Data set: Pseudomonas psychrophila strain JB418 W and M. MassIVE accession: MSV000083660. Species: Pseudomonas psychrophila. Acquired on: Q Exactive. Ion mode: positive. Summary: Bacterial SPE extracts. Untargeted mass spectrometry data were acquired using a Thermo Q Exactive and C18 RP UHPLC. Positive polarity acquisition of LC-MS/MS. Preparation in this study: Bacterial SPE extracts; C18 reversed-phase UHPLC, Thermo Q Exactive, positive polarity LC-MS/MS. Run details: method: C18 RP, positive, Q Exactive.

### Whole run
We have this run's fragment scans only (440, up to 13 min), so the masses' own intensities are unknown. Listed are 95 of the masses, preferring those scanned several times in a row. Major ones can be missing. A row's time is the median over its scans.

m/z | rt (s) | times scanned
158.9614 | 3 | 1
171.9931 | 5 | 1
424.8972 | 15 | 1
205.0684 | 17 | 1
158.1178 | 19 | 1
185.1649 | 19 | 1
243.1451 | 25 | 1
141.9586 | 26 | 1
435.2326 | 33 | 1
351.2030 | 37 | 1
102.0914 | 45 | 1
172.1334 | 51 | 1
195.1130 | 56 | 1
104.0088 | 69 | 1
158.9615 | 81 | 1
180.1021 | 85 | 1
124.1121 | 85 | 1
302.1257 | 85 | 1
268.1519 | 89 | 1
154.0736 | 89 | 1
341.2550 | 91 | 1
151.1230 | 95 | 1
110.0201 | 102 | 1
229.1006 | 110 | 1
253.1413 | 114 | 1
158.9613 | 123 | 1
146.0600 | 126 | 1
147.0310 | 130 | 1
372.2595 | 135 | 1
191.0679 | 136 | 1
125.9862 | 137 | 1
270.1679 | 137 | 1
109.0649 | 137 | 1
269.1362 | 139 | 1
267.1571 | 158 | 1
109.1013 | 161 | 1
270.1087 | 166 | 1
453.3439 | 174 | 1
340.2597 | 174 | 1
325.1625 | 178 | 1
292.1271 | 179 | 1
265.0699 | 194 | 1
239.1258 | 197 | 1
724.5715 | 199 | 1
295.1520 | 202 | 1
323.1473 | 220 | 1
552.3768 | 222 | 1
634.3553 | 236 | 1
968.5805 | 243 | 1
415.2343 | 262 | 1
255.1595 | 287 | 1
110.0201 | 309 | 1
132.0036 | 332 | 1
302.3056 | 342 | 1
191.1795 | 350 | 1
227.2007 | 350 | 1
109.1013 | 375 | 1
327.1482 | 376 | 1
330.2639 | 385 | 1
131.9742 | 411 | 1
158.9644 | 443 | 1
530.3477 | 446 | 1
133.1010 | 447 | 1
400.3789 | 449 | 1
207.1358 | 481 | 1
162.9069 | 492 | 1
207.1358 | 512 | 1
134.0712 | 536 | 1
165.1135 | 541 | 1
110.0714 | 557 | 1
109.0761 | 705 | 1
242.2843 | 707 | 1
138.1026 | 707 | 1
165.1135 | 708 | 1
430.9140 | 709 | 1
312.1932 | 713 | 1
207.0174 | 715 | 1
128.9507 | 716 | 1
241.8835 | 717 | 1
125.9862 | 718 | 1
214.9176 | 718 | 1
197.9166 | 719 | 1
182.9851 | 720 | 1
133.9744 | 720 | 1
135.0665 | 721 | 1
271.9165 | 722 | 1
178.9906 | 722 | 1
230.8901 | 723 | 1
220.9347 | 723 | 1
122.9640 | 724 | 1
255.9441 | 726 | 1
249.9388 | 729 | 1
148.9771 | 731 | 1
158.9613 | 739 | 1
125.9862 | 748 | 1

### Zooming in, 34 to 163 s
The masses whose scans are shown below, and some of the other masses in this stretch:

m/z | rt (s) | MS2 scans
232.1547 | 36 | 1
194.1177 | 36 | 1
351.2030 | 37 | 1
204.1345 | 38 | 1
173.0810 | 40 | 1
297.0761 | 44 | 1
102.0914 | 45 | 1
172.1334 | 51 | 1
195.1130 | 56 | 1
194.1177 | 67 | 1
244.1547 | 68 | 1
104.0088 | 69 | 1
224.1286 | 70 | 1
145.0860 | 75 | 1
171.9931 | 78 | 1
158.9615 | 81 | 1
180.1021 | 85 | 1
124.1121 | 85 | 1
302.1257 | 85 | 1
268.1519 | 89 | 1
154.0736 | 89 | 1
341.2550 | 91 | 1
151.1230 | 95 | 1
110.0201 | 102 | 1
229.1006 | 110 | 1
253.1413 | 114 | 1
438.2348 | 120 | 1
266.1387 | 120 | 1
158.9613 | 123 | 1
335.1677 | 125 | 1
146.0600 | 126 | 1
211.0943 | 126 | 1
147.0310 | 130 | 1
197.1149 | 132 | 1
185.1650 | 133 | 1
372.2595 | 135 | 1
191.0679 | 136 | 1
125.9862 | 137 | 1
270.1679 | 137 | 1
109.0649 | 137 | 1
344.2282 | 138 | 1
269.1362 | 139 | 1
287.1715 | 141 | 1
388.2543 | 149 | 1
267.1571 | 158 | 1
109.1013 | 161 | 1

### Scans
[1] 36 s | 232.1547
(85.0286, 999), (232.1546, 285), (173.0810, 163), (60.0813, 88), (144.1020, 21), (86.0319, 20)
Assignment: acylcarnitine; CAR 4:0; C11H21NO4; [M+H]+.

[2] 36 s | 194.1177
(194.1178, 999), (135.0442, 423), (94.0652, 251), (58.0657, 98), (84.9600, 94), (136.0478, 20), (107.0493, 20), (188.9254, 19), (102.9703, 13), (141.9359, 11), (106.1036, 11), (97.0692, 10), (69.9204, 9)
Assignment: The ion is C11H16NO2+.
Possible structures for C11H16NO2 [M]+ (probability): (4-carboxyphenyl)methyl-trimethylazanium, C[N+](C)(C)Cc1ccc(C(=O)O)cc1 (0.18); (3-carboxyphenyl)methyl-trimethylazanium, C[N+](C)(C)Cc1cccc(C(=O)O)c1 (0.04); none of these (0.78)

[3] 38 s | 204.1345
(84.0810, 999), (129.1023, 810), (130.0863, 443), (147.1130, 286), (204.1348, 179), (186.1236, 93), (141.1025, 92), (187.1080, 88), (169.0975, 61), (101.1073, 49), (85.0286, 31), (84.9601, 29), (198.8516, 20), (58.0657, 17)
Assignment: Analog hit: N2-Formyl Lysine | NCCCCC(N=CO)C(=O)O | [M+H]+ | delta +29.0265 | +CH3N. Ion C8H18N3O3+, neutral C8H17N3O3.

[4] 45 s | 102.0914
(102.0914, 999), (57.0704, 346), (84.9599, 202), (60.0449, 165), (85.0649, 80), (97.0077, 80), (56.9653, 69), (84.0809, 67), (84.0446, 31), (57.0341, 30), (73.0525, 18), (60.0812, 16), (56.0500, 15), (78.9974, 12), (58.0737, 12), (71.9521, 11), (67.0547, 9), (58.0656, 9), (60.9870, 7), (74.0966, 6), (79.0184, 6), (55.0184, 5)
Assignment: The ion is C5H12NO+.

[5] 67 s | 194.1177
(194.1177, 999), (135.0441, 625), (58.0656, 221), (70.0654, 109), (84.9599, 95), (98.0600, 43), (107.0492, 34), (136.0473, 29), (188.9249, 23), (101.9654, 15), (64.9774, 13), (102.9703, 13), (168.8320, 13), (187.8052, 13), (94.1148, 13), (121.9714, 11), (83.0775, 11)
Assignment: The ion is C11H16NO2+.
Possible structures for C11H16NO2 [M]+ (probability): (4-carboxyphenyl)methyl-trimethylazanium, C[N+](C)(C)Cc1ccc(C(=O)O)cc1 (0.32); (3-carboxyphenyl)methyl-trimethylazanium, C[N+](C)(C)Cc1cccc(C(=O)O)c1 (0.05); none of these (0.63)

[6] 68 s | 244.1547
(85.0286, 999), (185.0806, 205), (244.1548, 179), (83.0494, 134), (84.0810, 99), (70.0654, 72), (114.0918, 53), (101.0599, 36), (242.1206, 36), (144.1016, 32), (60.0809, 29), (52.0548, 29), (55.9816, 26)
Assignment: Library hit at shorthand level: CAR 5:1 | C12H22NO4 | [M]+. Class: acylcarnitine.

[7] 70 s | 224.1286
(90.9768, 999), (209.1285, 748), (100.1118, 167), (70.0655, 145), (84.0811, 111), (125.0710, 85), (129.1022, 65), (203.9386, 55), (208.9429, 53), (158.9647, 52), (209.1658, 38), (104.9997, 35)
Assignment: By mass alone: 129.1022 C6H13N2O+, 100.1118 C6H14N+, 84.0811 C5H10N+, 70.0655 C4H8N+. Formula: undetermined. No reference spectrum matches.

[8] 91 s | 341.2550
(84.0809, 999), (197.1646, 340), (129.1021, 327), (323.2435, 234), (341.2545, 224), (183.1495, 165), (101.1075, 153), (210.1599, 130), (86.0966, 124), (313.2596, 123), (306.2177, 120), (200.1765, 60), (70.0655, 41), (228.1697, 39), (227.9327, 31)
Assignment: The ion is C17H33N4O3+. Likely class: Carboxylic acids and derivatives.

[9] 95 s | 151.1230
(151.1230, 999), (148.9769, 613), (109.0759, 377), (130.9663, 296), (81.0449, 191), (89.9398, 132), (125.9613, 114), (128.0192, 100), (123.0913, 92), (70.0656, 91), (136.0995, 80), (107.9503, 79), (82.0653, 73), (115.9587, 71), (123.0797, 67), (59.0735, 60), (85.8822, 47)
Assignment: Mass differences fit C2H4 to 123.0913, C3H6 to 109.0759. The ion is C9H15N2+. This ion alone may not settle the call.

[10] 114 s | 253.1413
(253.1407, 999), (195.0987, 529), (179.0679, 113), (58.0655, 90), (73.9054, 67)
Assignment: Ion formula probably C12H22NaO4+.

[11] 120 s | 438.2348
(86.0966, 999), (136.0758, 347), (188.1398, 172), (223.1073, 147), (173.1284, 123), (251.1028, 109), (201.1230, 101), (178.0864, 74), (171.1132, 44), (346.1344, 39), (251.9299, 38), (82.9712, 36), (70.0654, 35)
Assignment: Likely formula C20H31N5O6 ([M+H]+, ion C20H32N5O6+). Likely class: Polypeptides.

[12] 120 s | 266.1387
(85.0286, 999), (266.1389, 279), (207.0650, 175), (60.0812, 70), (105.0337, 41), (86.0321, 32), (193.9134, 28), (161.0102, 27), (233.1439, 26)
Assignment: The ion is C14H20NO4+.

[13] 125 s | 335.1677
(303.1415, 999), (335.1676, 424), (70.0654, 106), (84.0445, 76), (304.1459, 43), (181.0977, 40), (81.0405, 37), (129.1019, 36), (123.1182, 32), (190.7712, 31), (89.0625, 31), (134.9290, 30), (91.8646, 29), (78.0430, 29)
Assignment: Mass differences fit CH4O to 303.1415. By mass alone: 84.0445 C4H6NO+, 70.0654 C4H8N+. Formula: undetermined. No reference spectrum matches.

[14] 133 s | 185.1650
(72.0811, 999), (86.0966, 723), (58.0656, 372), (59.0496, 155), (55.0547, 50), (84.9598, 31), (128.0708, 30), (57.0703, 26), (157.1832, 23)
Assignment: The ion is C10H21N2O+.

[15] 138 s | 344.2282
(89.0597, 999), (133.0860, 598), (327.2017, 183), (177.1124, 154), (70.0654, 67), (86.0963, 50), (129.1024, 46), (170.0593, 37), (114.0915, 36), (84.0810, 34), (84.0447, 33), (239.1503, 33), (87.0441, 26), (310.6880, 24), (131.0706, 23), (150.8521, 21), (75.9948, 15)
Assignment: Best structure, with high confidence: heptaethylene glycol, OCCOCCOCCOCCOCCOCCOCCO (C14H30O8, [M+NH4]+). Likely class: Organooxygen compounds.
Possible structures for C14H30O8 [M+NH4]+ (probability): heptaethylene glycol, OCCOCCOCCOCCOCCOCCOCCO (0.94); none of these (0.06)

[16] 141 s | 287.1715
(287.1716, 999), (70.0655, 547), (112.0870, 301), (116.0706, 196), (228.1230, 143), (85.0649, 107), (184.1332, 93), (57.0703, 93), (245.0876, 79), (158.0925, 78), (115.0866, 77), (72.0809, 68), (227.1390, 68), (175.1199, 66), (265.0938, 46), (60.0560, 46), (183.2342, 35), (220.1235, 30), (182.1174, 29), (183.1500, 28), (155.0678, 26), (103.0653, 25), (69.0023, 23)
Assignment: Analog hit: Arg-C6:0 | CCCCCC(=O)NC(CCCN=C(N)N)C(=O)O | [M+H]+ | delta +13.9793 | +O -H2. So [M+H]+ of C12H22N4O4. Treat the relationship as a lead only.

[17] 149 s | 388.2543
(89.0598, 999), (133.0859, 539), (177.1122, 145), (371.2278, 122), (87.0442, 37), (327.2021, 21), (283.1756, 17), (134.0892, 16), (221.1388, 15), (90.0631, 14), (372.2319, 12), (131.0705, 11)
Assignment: Best structure, with high confidence: Octaethylene glycol, OCCOCCOCCOCCOCCOCCOCCOCCO (C16H34O9, [M+NH4]+). Likely class: Organooxygen compounds.
Possible structures for C16H34O9 [M+NH4]+ (probability): Octaethylene glycol, OCCOCCOCCOCCOCCOCCOCCOCCO (0.90); none of these (0.10)

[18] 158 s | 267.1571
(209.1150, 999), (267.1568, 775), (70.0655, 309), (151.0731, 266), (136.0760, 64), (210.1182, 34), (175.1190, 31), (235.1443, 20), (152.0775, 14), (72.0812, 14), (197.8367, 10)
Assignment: By mass alone: 70.0655 C4H8N+. Formula: undetermined. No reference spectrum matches.

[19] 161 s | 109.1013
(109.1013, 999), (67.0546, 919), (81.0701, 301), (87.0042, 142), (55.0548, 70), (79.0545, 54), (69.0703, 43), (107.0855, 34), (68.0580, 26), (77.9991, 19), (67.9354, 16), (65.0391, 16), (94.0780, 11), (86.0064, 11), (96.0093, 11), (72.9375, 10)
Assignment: The ion is C8H13+.

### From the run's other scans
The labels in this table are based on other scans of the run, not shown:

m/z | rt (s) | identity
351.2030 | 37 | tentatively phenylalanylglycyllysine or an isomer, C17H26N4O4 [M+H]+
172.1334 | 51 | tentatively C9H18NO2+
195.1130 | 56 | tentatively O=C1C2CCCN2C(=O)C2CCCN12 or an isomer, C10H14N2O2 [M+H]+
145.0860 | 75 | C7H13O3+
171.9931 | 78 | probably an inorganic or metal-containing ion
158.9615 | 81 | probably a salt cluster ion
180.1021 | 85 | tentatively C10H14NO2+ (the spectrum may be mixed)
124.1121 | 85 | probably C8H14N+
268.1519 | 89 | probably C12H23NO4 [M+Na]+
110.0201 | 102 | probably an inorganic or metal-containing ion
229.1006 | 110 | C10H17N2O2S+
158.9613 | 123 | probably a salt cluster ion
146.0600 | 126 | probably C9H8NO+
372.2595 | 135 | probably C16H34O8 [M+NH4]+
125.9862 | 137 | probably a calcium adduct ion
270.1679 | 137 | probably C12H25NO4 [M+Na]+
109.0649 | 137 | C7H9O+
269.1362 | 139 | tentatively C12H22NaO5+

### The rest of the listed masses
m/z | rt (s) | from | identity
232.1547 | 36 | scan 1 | CAR 4:0, C11H21NO4 [M+H]+
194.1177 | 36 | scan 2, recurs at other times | C11H16NO2+ (perhaps background, or a peak's tail)
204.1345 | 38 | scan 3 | probably C8H17N3O3 [M+H]+
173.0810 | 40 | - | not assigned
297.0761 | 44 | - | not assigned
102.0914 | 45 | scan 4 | C5H12NO+
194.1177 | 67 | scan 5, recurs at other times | C11H16NO2+ (perhaps background, or a peak's tail)
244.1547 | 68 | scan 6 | putatively CAR 5:1, C12H22NO4 [M]+
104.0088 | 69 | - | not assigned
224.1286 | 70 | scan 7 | not assigned
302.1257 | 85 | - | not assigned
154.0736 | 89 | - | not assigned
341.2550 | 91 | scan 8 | C17H33N4O3+
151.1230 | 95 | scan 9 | probably C9H15N2+
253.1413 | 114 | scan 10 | tentatively C12H22NaO4+
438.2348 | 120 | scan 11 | probably C20H31N5O6 [M+H]+
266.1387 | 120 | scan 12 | C14H20NO4+
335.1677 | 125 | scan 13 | not assigned
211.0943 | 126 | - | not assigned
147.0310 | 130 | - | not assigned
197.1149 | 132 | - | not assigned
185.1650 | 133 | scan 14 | C10H21N2O+
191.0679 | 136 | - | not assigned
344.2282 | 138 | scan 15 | heptaethylene glycol, C14H30O8 [M+NH4]+, usually a lab contaminant
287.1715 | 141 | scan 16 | probably C12H22N4O4 [M+H]+
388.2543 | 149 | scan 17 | Octaethylene glycol, C16H34O9 [M+NH4]+, usually a lab contaminant
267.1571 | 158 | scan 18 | not assigned
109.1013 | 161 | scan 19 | C8H13+